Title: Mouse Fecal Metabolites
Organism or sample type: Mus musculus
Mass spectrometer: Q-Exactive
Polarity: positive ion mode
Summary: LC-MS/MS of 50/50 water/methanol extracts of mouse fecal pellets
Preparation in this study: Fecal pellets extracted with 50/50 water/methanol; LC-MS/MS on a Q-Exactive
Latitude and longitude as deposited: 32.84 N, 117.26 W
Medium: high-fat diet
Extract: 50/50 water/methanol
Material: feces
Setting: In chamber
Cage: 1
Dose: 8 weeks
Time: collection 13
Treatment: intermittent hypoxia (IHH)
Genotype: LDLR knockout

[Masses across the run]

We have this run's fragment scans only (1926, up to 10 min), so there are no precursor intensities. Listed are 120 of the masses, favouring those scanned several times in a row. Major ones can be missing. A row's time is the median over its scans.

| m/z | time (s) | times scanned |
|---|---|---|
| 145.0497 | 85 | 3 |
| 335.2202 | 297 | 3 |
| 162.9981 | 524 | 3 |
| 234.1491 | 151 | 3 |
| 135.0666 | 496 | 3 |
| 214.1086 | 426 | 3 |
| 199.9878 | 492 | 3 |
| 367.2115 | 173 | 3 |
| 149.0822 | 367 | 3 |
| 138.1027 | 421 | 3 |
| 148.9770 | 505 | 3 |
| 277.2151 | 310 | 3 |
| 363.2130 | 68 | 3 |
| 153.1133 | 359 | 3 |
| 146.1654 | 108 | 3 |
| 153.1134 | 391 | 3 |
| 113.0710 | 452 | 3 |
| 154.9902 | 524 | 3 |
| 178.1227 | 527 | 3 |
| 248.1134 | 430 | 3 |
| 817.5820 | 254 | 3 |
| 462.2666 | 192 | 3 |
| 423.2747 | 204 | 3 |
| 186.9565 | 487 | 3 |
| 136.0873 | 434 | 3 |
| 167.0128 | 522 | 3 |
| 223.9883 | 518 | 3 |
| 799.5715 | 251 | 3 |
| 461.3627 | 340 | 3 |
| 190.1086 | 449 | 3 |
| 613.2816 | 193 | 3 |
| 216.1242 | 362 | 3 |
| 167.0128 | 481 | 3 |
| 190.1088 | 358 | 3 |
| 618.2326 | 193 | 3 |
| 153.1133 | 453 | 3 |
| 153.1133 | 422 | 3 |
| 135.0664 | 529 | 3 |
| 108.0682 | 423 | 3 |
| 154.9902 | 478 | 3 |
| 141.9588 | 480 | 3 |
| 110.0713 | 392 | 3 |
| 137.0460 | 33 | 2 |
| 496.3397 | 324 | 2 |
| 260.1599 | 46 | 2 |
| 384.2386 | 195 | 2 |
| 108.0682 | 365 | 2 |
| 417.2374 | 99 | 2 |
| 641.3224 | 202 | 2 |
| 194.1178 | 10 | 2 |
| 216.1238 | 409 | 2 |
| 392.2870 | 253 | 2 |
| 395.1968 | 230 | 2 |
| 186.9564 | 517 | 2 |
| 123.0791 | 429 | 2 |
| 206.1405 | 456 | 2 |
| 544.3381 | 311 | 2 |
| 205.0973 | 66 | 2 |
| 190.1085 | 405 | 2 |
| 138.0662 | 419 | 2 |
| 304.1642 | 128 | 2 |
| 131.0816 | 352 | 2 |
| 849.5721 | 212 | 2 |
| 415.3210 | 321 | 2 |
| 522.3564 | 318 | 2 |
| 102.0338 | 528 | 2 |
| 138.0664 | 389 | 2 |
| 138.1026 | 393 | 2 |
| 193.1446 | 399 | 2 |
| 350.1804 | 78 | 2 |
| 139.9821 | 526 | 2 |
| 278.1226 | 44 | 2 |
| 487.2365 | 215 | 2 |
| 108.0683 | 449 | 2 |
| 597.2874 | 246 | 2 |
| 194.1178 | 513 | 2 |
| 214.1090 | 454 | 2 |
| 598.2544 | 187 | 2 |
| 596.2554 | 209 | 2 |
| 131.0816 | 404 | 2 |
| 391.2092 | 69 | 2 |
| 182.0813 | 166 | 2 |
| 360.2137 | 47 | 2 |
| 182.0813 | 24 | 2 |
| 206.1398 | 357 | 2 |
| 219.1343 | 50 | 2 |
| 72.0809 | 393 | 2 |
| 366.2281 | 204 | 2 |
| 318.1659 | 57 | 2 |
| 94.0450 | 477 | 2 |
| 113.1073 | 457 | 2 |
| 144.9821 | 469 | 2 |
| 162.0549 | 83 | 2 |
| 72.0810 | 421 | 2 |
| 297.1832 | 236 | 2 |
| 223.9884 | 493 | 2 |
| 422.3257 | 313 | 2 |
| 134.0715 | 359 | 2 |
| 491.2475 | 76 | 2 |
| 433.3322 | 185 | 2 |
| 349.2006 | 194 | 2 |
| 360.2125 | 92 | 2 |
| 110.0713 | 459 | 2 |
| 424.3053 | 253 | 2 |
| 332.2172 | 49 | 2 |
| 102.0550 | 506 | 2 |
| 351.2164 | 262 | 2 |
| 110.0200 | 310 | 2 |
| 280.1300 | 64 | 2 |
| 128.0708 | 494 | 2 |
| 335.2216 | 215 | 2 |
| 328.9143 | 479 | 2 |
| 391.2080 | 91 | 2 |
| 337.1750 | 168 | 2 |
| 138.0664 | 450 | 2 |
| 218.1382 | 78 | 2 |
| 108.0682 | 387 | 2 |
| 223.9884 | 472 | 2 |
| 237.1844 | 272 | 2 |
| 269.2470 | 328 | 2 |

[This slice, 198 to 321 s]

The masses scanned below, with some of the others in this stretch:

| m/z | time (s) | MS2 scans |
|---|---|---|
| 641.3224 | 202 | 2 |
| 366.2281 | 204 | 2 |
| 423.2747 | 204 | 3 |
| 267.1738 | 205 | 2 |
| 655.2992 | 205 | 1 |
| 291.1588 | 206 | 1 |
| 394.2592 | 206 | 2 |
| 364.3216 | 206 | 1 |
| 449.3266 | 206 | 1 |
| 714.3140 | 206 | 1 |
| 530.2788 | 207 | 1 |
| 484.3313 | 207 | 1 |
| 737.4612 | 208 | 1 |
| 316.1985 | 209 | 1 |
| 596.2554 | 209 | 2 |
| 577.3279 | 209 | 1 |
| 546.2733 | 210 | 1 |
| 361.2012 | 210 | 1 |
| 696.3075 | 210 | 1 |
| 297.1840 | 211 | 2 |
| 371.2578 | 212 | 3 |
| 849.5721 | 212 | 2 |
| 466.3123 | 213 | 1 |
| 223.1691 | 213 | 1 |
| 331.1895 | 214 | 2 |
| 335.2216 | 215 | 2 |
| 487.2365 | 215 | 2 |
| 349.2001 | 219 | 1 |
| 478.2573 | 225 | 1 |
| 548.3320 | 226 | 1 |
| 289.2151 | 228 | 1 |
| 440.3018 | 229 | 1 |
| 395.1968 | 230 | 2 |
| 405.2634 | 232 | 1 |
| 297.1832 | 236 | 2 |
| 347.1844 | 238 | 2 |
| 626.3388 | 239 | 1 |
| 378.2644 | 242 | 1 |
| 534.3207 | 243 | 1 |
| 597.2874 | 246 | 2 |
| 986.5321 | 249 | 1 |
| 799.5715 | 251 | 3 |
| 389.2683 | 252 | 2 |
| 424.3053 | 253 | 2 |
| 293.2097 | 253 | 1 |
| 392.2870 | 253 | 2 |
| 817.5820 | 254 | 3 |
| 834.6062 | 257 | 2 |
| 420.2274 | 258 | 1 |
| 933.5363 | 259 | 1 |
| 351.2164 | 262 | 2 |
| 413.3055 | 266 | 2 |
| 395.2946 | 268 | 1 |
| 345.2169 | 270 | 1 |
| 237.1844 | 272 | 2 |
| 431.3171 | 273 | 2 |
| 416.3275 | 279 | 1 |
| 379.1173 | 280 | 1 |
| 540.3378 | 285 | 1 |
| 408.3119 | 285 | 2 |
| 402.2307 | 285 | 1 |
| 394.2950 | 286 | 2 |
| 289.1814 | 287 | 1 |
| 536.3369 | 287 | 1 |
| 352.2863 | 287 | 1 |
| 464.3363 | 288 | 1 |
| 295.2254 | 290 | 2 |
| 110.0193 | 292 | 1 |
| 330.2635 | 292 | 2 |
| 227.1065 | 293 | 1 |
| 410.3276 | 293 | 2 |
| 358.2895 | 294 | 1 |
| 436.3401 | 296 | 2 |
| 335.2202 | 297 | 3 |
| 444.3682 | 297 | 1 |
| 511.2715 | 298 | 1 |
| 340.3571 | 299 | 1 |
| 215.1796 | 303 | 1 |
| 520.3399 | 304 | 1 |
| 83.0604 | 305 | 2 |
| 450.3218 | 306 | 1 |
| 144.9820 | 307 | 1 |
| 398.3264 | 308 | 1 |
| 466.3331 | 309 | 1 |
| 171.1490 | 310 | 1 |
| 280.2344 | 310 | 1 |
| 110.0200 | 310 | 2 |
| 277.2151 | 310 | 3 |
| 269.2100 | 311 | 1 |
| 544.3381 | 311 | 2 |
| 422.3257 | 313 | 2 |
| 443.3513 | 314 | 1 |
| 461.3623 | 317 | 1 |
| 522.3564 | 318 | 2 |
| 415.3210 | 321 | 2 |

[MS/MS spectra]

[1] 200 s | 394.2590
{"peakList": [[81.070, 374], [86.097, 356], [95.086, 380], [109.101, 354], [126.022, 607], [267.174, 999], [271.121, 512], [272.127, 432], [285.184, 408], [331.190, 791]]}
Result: Best ion formula, uncertain: C22H36NO5+.
Peaks:
- 81.070: C6H9+
- 95.086: C7H11+
- 109.101: C8H13+
- 267.174: C19H23O+
- 285.184: C19H25O2+
- 331.190: C20H27O4+

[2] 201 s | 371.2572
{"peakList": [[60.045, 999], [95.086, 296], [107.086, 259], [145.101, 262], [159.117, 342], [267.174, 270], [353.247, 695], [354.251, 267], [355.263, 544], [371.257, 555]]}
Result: Precursor loses H2O to 353.247. Small ions: 159.117 C12H15+, 145.101 C11H13+, 107.086 C8H11+, 95.086 C7H11+, 60.045 C2H6NO+. No formula scored well. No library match.

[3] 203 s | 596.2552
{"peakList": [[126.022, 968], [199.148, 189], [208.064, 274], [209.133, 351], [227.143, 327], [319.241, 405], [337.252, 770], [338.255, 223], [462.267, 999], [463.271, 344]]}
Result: [M+H]+ of C26H45NO10S2; a weak lead is 3-Sulfocholyltaurine, CC(CCC(=O)NCCS(=O)(=O)O)C1CCC2C3C(O)CC4CC(OS(=O)(=O)O)CCC4(C)C3CC(O)C12C or something close to it.
Peaks:
- 126.022: C2H8NO3S+
- 199.148: C15H19+
- 208.064: C7H14NO4S+
- 209.133: C16H17+
- 227.143: C16H19O+
- 319.241: C24H31+
- 337.252: C24H33O+
Candidates for C26H45NO10S2 [M+H]+, with the chance of each:
- 3-Sulfocholyltaurine, CC(CCC(=O)NCCS(=O)(=O)O)C1CCC2C3C(O)CC4CC(OS(=O)(=O)O)CCC4(C)C3CC(O)C12C: 0.40
- CC(CCC(=O)NCCS(=O)(=O)O)C1CCC2C3C(OS(=O)(=O)O)CC4CC(O)CCC4(C)C3CC(O)C12C: 0.13
- CC(CCC(=O)NCCS(=O)(=O)O)C1CCC2C3C(OS(=O)(=O)O)C(O)C4CC(O)CCC4(C)C3CCC12C: 0.06
- none of these: 0.41

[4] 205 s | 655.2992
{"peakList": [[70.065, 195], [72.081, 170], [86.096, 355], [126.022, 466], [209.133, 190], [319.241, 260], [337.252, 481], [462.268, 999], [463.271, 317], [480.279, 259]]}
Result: Small ions: 86.096 C5H12N+, 72.081 C4H10N+, 70.065 C4H8N+. Commonly read as 86.096 (leucine or isoleucine immonium), 70.065 (proline immonium), though other structures fit. No formula scored well. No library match.

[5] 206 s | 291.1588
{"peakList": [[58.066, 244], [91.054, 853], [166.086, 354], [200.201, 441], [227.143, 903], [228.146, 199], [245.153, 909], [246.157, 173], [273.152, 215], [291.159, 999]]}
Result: Ion C17H23O4+, likely [M+H]+ of C17H22O4; structure open.
Peaks:
- 91.054: C7H7+
- 227.143: C16H19O+ (loss of CH2O2 + H2O)
- 245.153: C16H21O2+ (loss of CH2O2)
- 291.159: C17H23O4+ precursor

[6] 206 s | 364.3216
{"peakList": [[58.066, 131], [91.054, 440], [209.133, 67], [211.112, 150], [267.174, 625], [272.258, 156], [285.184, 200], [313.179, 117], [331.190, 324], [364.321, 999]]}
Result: The ion is C23H42NO2+.

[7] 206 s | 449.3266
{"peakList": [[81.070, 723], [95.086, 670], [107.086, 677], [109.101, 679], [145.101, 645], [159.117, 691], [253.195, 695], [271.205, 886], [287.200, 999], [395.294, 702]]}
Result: Precursor loses 3 H2O to 395.294. Small ions: 159.117 C12H15+, 145.101 C11H13+, 109.101 C8H13+, 107.086 C8H11+, 95.086 C7H11+, 81.070 C6H9+. Formula candidates: C28H41N4O+, score 0.08. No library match.

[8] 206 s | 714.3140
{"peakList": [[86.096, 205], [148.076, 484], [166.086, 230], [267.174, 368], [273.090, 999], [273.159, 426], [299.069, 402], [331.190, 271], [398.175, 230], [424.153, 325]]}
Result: Small ions: 86.096 C5H12N+. Commonly read as 86.096 (leucine or isoleucine immonium), though other structures fit. No formula scored well. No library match.

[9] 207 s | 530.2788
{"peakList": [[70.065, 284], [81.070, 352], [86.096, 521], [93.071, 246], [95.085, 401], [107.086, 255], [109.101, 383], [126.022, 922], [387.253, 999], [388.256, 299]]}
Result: Best ion formula, uncertain: C26H44NO8S+. This scan alone may not settle the call.
Peaks:
- 70.065: C4H8N+
- 81.070: C6H9+
- 86.096: C5H12N+
- 93.071: C7H9+
- 95.085: C7H11+
- 107.086: C8H11+
- 109.101: C8H13+
- 126.022: C2H8NO3S+
- 387.253: C24H35O4+

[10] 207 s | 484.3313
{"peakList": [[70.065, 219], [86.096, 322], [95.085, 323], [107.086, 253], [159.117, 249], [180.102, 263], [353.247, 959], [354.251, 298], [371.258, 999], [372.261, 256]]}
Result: Small ions: 159.117 C12H15+, 107.086 C8H11+, 95.085 C7H11+, 86.096 C5H12N+, 70.065 C4H8N+. Commonly read as 86.096 (leucine or isoleucine immonium), 70.065 (proline immonium), though other structures fit. No formula scored well. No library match.

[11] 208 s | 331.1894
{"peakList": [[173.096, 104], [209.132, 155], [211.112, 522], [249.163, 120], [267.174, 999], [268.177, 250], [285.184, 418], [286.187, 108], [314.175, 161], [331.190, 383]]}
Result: [M+H]+ of C20H26O4; a weak lead is 15-Hydroxy-7-oxodehydroabietic acid, CC(C)(O)c1ccc2c(c1)C(=O)CC1C(C)(C(=O)O)CCCC21C or something close to it. Likely class: Prenol lipids.
Peaks:
- 173.096: C12H13O+
- 209.132: C16H17+
- 211.112: C15H15O+
- 249.163: C19H21+
- 267.174: C19H23O+ (loss of CH2O2 + H2O)
- 285.184: C19H25O2+ (loss of CH2O2)
- 331.190: C20H27O4+ precursor
Candidates for C20H26O4 [M+H]+, with the chance of each:
- 15-Hydroxy-7-oxodehydroabietic acid, CC(C)(O)c1ccc2c(c1)C(=O)CC1C(C)(C(=O)O)CCCC21C: 0.12
- C=C(CO)c1ccc2c(c1)C(O)CC1C(C)(C(=O)O)CCCC21C: 0.12
- none of these: 0.76

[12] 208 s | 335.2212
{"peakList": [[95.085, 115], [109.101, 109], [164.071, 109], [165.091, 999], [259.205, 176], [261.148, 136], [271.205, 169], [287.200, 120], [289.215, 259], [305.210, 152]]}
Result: Ion C20H31O4+, likely [M+H]+ of C20H30O4; structure open.
Peaks:
- 95.085: C7H11+
- 109.101: C8H13+
- 165.091: C10H13O2+
- 259.205: C18H27O+ (loss of C2H4O3)
- 261.148: C16H21O3+ (loss of C4H10O)
- 271.205: C19H27O+ (loss of CH2O2 + H2O)
- 287.200: C19H27O2+ (loss of CH4O2)
- 289.215: C19H29O2+ (loss of CH2O2)
- 305.210: C19H29O3+ (loss of CH2O)

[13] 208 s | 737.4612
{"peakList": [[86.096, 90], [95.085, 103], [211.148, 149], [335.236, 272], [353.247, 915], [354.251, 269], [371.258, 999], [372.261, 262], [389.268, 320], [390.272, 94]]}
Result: Small ions: 95.085 C7H11+, 86.096 C5H12N+. No formula scored well. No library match.

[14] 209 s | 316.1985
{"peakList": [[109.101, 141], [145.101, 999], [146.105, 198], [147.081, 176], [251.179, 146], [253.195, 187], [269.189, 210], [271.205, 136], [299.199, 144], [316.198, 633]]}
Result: Best ion formula, uncertain: C20H27O3+. The selected precursor is its M+1 isotope peak.

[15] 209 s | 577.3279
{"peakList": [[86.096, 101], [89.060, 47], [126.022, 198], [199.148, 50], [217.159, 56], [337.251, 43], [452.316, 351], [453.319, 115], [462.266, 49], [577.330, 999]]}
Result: Best ion formula, uncertain: C31H49N2O6S+.
Peaks:
- 86.096: C5H12N+
- 126.022: C2H8NO3S+
- 199.148: C15H19+
- 217.159: C15H21O+
- 452.316: C29H42NO3+
- 577.330: C31H49N2O6S+ precursor

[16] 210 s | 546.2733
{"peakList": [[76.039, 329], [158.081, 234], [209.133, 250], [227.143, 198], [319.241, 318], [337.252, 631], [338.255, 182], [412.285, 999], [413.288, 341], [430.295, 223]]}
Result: [M+H]+ of C26H43NO9S; a weak lead is CC(CCC(=O)NCC(=O)O)C1CCC2C3C(O)CC4CC(OS(=O)(=O)O)CCC4(C)C3CC(O)C12C or something close to it.
Peaks:
- 76.039: C2H6NO2+
- 158.081: C7H12NO3+
- 209.133: C16H17+
- 227.143: C16H19O+
- 319.241: C24H31+
- 337.252: C24H33O+
- 412.285: C23H40O6+•
Candidates for C26H43NO9S [M+H]+, with the chance of each:
- CC(CCC(=O)NCC(=O)O)C1CCC2C3C(O)CC4CC(OS(=O)(=O)O)CCC4(C)C3CC(O)C12C: 0.20
- CC(CCC(=O)NCC(=O)O)C1CCC2C3C(OS(=O)(=O)O)CC4CC(O)CCC4(C)C3CC(O)C12C: 0.06
- none of these: 0.74

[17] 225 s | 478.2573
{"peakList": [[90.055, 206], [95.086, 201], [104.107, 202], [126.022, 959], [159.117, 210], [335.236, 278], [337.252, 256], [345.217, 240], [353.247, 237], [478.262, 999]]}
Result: Best ion formula, uncertain: C26H40NO5S+.
Peaks:
- 90.055: C3H8NO2+
- 95.086: C7H11+
- 104.107: C5H14NO+
- 126.022: C2H8NO3S+
- 159.117: C12H15+
- 335.236: C24H31O+
- 337.252: C24H33O+
- 353.247: C24H33O2+
- 478.262: C26H40NO5S+ precursor

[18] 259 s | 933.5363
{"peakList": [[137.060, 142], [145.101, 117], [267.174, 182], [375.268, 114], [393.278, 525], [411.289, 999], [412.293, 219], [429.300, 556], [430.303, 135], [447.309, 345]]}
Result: Small ions: 145.101 C11H13+. No formula scored well. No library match.

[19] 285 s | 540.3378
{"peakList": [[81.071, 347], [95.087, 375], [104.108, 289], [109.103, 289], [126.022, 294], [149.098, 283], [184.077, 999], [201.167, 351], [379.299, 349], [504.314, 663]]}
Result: Precursor loses 2 H2O to 504.314. Small ions: 95.087 C7H11+, 81.071 C6H9+. No formula scored well. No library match. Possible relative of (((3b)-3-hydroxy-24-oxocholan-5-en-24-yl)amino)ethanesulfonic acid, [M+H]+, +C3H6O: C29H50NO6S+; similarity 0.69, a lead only.

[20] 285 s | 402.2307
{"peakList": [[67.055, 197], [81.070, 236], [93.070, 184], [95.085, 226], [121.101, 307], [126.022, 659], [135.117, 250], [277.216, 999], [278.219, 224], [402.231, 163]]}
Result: A weak lead: FA 18:3;O amide of taurine, C20H35NO5S, [M+H]+.
Peaks:
- 67.055: C5H7+
- 81.070: C6H9+
- 93.070: C7H9+
- 95.085: C7H11+
- 121.101: C9H13+
- 126.022: C2H8NO3S+
- 135.117: C10H15+
- 277.216: C18H29O2+
- 402.231: C20H36NO5S+ precursor

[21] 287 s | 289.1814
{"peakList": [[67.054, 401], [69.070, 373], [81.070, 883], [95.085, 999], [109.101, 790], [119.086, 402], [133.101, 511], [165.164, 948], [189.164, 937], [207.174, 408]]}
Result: Ion C18H25O3+, likely [M+H]+ of C18H24O3; structure open. This scan alone may not settle the call.
Peaks:
- 67.054: C5H7+
- 69.070: C5H9+
- 81.070: C6H9+
- 95.085: C7H11+
- 109.101: C8H13+
- 119.086: C9H11+
- 133.101: C10H13+
- 165.164: C12H21+
- 189.164: C14H21+
- 207.174: C14H23O+ (loss of C4H2O2)

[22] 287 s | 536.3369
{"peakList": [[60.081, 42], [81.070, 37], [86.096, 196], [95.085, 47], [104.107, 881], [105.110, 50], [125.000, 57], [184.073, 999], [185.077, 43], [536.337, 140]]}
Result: A weak lead: LPC 18:2;O, C26H50NO8P, [M+H]+.
Peaks:
- 60.081: C3H10N+
- 86.096: C5H12N+
- 95.085: C7H11+
- 104.107: C5H14NO+
- 125.000: C2H6O4P+
- 184.073: C5H15NO4P+
- 536.337: C26H51NO8P+ precursor

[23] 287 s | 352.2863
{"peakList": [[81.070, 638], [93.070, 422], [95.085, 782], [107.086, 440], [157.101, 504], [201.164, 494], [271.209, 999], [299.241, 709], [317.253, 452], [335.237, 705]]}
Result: Best ion formula, uncertain: C21H38NO3+. Some main peaks are unassigned, so the spectrum may be mixed.

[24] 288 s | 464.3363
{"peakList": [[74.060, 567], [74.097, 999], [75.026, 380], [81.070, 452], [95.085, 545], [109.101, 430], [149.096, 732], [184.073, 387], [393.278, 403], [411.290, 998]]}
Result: Formula candidates: C27H46NO5+, score 0.52. Assuming C27H46NO5+: assigned ions: 411.290 C27H39O3+, 393.278 C27H37O2+, 149.096 C10H13O+, 109.101 C8H13+, 95.085 C7H11+, 81.070 C6H9+, 74.097 C4H12N+, 74.060 C3H8NO+. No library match.

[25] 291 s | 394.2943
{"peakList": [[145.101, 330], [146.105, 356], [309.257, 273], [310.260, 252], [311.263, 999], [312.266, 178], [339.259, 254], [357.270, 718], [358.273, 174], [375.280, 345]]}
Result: The ion is C23H40NO4+. This scan alone may not settle the call.

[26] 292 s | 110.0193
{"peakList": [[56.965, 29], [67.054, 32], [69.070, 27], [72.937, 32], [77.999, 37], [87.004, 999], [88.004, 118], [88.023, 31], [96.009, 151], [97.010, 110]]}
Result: Likely inorganic or metal-containing ion. This scan alone may not settle the call.

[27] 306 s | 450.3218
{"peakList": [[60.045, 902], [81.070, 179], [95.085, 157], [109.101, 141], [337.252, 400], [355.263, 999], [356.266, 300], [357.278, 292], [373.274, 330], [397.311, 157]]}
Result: Best ion formula, uncertain: C26H44NO5+.
Peaks:
- 81.070: C6H9+
- 95.085: C7H11+
- 109.101: C8H13+
- 337.252: C24H33O+
- 355.263: C24H35O2+
- 357.278: C24H37O2+ (loss of C2H7NO3)
- 373.274: C24H37O3+ (loss of C2H7NO2)

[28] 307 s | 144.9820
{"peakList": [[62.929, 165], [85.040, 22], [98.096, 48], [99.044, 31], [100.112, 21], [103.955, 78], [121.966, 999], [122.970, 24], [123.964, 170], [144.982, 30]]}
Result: Likely inorganic or metal-containing ion.

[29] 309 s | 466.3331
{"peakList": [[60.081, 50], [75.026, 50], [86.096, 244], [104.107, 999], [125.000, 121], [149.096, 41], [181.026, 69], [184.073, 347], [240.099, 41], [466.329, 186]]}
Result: Small ions: 104.107 C5H14NO+, 86.096 C5H12N+. Commonly read as 104.107 (choline), though other structures fit. No formula scored well. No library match.

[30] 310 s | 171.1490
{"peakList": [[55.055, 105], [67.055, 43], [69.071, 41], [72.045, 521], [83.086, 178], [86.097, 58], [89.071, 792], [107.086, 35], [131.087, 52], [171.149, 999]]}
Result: Ion C9H19N2O+, likely [M+H]+ of C9H18N2O; structure open.
Peaks:
- 55.055: C4H7+
- 67.055: C5H7+
- 69.071: C5H9+
- 72.045: C3H6NO+ (loss of C6H13N)
- 83.086: C6H11+ (loss of C3H8N2O)
- 86.097: C5H12N+ (loss of C4H7NO)
- 89.071: C3H9N2O+ (loss of C6H10)
- 107.086: C8H11+
- 171.149: C9H19N2O+ precursor
Candidates for C9H18N2O [M+H]+, with the chance of each:
- 3-Cyclohexyl-1,1-dimethylurea, CN(C)C(=O)NC1CCCCC1: 0.48
- none of these: 0.52

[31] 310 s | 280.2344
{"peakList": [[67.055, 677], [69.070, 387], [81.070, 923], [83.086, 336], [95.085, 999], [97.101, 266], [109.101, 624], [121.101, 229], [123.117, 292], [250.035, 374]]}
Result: Best ion formula, uncertain: C18H31O2+. The selected precursor is its M+1 isotope peak.

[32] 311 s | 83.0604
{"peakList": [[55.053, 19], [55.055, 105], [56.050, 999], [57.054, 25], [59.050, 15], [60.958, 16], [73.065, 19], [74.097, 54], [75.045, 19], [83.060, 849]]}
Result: Ion C4H7N2+, likely [M+H]+ of C4H6N2; structure open. This scan alone may not settle the call.
Peaks:
- 56.050: C3H6N+ (loss of HCN)
- 83.060: C4H7N2+ precursor
Candidates for C4H6N2 [M+H]+, with the chance of each:
- Fomepizole, Cc1cn[nH]c1: 0.34
- 4-methylimidazole, Cc1cnc[nH]1: 0.06
- none of these: 0.60

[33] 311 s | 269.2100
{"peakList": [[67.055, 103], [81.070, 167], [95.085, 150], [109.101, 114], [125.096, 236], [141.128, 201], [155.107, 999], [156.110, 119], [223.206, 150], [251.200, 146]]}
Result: A weak lead: FA 16:2;O, C16H28O3, [M+H]+.
Peaks:
- 67.055: C5H7+
- 81.070: C6H9+
- 95.085: C7H11+
- 109.101: C8H13+
- 125.096: C8H13O+
- 141.128: C9H17O+
- 155.107: C9H15O2+
- 223.206: C15H27O+ (loss of CH2O2)
- 251.200: C16H27O2+ (loss of H2O)

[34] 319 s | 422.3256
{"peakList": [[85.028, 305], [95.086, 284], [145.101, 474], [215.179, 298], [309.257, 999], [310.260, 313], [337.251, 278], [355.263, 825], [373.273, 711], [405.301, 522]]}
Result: Likely methyl (3alpha)-3-hydroxy-12-oxocholan-24-oate, COC(=O)CCC(C)C1CCC2C3CCC4CC(O)CCC4(C)C3CC(=O)C12C or a close isomer (C25H40O4, [M+NH4]+). Likely class: Steroids and steroid derivatives.
Peaks:
- 85.028: C4H5O2+
- 95.086: C7H11+
- 145.101: C11H13+
- 215.179: C16H23+
- 309.257: C23H33+
- 337.251: C24H33O+
- 355.263: C24H35O2+
- 373.273: C24H37O3+
- 405.301: C25H41O4+ (loss of NH3)
Candidates for C25H40O4 [M+NH4]+, with the chance of each:
- methyl (3alpha)-3-hydroxy-12-oxocholan-24-oate, COC(=O)CCC(C)C1CCC2C3CCC4CC(O)CCC4(C)C3CC(=O)C12C: 0.35
- COC1CCC2(C)C(CCC3C2CC(=O)C2(C)C(C(C)CCC(=O)O)CCC32)C1: 0.09
- COC(=O)CCC(C)C1CCC2C3CCC4CCCCC4(C)C3C(O)C(=O)C12C: 0.03
- none of these: 0.53

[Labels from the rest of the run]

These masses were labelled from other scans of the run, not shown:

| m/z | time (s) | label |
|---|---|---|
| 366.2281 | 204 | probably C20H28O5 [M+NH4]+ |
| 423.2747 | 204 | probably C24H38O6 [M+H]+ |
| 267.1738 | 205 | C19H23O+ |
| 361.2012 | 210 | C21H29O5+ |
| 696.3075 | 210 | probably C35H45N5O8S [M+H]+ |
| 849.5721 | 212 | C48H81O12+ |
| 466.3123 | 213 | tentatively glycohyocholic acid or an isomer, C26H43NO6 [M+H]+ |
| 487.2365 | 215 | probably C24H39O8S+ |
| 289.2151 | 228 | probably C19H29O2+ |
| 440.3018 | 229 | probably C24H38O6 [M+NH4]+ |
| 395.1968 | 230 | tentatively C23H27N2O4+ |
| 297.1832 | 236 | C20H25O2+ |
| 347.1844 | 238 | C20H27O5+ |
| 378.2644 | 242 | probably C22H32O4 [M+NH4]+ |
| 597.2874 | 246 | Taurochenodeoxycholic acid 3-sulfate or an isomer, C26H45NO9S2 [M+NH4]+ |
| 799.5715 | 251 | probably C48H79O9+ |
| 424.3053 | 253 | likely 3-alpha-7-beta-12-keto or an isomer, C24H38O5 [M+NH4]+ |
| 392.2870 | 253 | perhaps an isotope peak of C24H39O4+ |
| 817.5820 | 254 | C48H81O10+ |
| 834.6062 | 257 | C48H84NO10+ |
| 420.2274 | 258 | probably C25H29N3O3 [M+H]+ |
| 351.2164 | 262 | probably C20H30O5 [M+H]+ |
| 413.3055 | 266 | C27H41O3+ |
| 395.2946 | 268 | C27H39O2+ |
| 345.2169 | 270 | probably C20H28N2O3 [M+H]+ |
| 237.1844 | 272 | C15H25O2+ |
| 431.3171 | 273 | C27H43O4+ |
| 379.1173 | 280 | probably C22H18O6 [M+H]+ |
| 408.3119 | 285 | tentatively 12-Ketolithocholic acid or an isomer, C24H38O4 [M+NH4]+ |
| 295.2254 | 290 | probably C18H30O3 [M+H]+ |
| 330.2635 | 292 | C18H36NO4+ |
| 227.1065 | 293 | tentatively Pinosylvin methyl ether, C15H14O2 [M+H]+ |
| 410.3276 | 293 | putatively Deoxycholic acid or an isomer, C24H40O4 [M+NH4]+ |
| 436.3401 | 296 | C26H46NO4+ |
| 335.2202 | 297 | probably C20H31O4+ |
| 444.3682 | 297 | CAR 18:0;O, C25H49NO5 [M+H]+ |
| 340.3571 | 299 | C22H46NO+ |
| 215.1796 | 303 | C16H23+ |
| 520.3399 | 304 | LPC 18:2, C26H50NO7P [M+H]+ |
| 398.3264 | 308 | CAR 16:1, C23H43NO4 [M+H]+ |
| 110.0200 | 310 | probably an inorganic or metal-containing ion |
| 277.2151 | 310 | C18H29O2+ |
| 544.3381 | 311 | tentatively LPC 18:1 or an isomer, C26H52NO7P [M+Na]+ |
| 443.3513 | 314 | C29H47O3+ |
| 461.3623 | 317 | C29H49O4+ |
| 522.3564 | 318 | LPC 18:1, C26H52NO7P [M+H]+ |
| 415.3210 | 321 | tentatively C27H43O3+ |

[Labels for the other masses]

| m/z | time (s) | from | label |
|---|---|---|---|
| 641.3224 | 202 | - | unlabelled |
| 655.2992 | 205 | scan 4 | unlabelled |
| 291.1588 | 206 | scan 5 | probably C17H22O4 [M+H]+ |
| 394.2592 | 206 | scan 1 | tentatively C22H36NO5+ |
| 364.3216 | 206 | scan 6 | probably C23H42NO2+ |
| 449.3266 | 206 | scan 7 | unlabelled |
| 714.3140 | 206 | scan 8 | unlabelled |
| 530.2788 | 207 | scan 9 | tentatively C26H44NO8S+ |
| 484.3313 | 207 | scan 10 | unlabelled |
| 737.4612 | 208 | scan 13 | unlabelled |
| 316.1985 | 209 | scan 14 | perhaps an isotope peak of C20H27O3+ |
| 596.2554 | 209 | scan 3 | tentatively 3-Sulfocholyltaurine or an isomer, C26H45NO10S2 [M+H]+ |
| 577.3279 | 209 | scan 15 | tentatively C31H49N2O6S+ |
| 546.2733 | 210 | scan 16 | tentatively CC(CCC(=O)NCC(=O)O)C1CCC2C3C(O)CC4CC(OS(=O)(=O)O)CCC4(C)C3CC(O)C12C or an isomer, C26H43NO9S [M+H]+ |
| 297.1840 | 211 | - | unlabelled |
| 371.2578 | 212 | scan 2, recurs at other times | unlabelled (perhaps background, or a peak's tail) |
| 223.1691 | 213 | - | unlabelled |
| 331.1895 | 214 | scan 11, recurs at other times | tentatively 15-Hydroxy-7-oxodehydroabietic acid or an isomer, C20H26O4 [M+H]+ (perhaps background, or a peak's tail) |
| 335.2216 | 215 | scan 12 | probably C20H30O4 [M+H]+ |
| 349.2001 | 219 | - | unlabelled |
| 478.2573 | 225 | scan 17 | tentatively C26H40NO5S+ |
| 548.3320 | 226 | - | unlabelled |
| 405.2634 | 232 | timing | probably [M+H-H2O]+ of the molecule that gives 440.3018 (C24H38O6) |
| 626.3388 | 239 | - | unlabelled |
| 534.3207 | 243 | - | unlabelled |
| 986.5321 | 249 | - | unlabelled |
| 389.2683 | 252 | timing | probably [M+H-H2O]+ of the molecule that gives 424.3053 (likely 3-alpha-7-beta-12-keto or an isomer) |
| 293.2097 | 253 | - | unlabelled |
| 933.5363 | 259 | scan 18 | unlabelled |
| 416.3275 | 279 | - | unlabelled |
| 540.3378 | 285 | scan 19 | unlabelled |
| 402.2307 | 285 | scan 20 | tentatively FA 18:3;O amide of taurine, C20H35NO5S [M+H]+ |
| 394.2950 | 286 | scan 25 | probably C23H40NO4+ |
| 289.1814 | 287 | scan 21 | probably C18H24O3 [M+H]+ |
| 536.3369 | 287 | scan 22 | tentatively LPC 18:2;O, C26H50NO8P [M+H]+ |
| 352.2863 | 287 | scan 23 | tentatively C21H38NO3+ (the spectrum may be mixed) |
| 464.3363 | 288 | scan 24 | unlabelled |
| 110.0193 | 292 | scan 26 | probably an inorganic or metal-containing ion |
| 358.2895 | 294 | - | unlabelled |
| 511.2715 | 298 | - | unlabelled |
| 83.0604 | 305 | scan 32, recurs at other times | probably C4H6N2 [M+H]+ (perhaps background, or a peak's tail) |
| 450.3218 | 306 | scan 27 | tentatively C26H44NO5+ |
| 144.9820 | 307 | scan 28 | probably an inorganic or metal-containing ion |
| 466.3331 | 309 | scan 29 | unlabelled |
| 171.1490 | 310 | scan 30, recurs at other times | probably C9H18N2O [M+H]+ (perhaps background, or a peak's tail) |
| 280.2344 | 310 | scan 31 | perhaps an isotope peak of C18H31O2+ |
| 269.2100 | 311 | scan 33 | tentatively FA 16:2;O, C16H28O3 [M+H]+ |
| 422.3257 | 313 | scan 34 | likely methyl (3alpha)-3-hydroxy-12-oxocholan-24-oate or an isomer, C25H40O4 [M+NH4]+ |

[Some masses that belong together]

- At 229 s, 2 masses probably come from one molecule, C24H38O6: 440.3018 [M+NH4]+ and 405.2634 [M+H-H2O]+.
- At 253 s, 2 masses probably come from one molecule, likely 3-alpha-7-beta-12-keto or an isomer (C24H38O5): 424.3053 [M+NH4]+ and 389.2683 [M+H-H2O]+.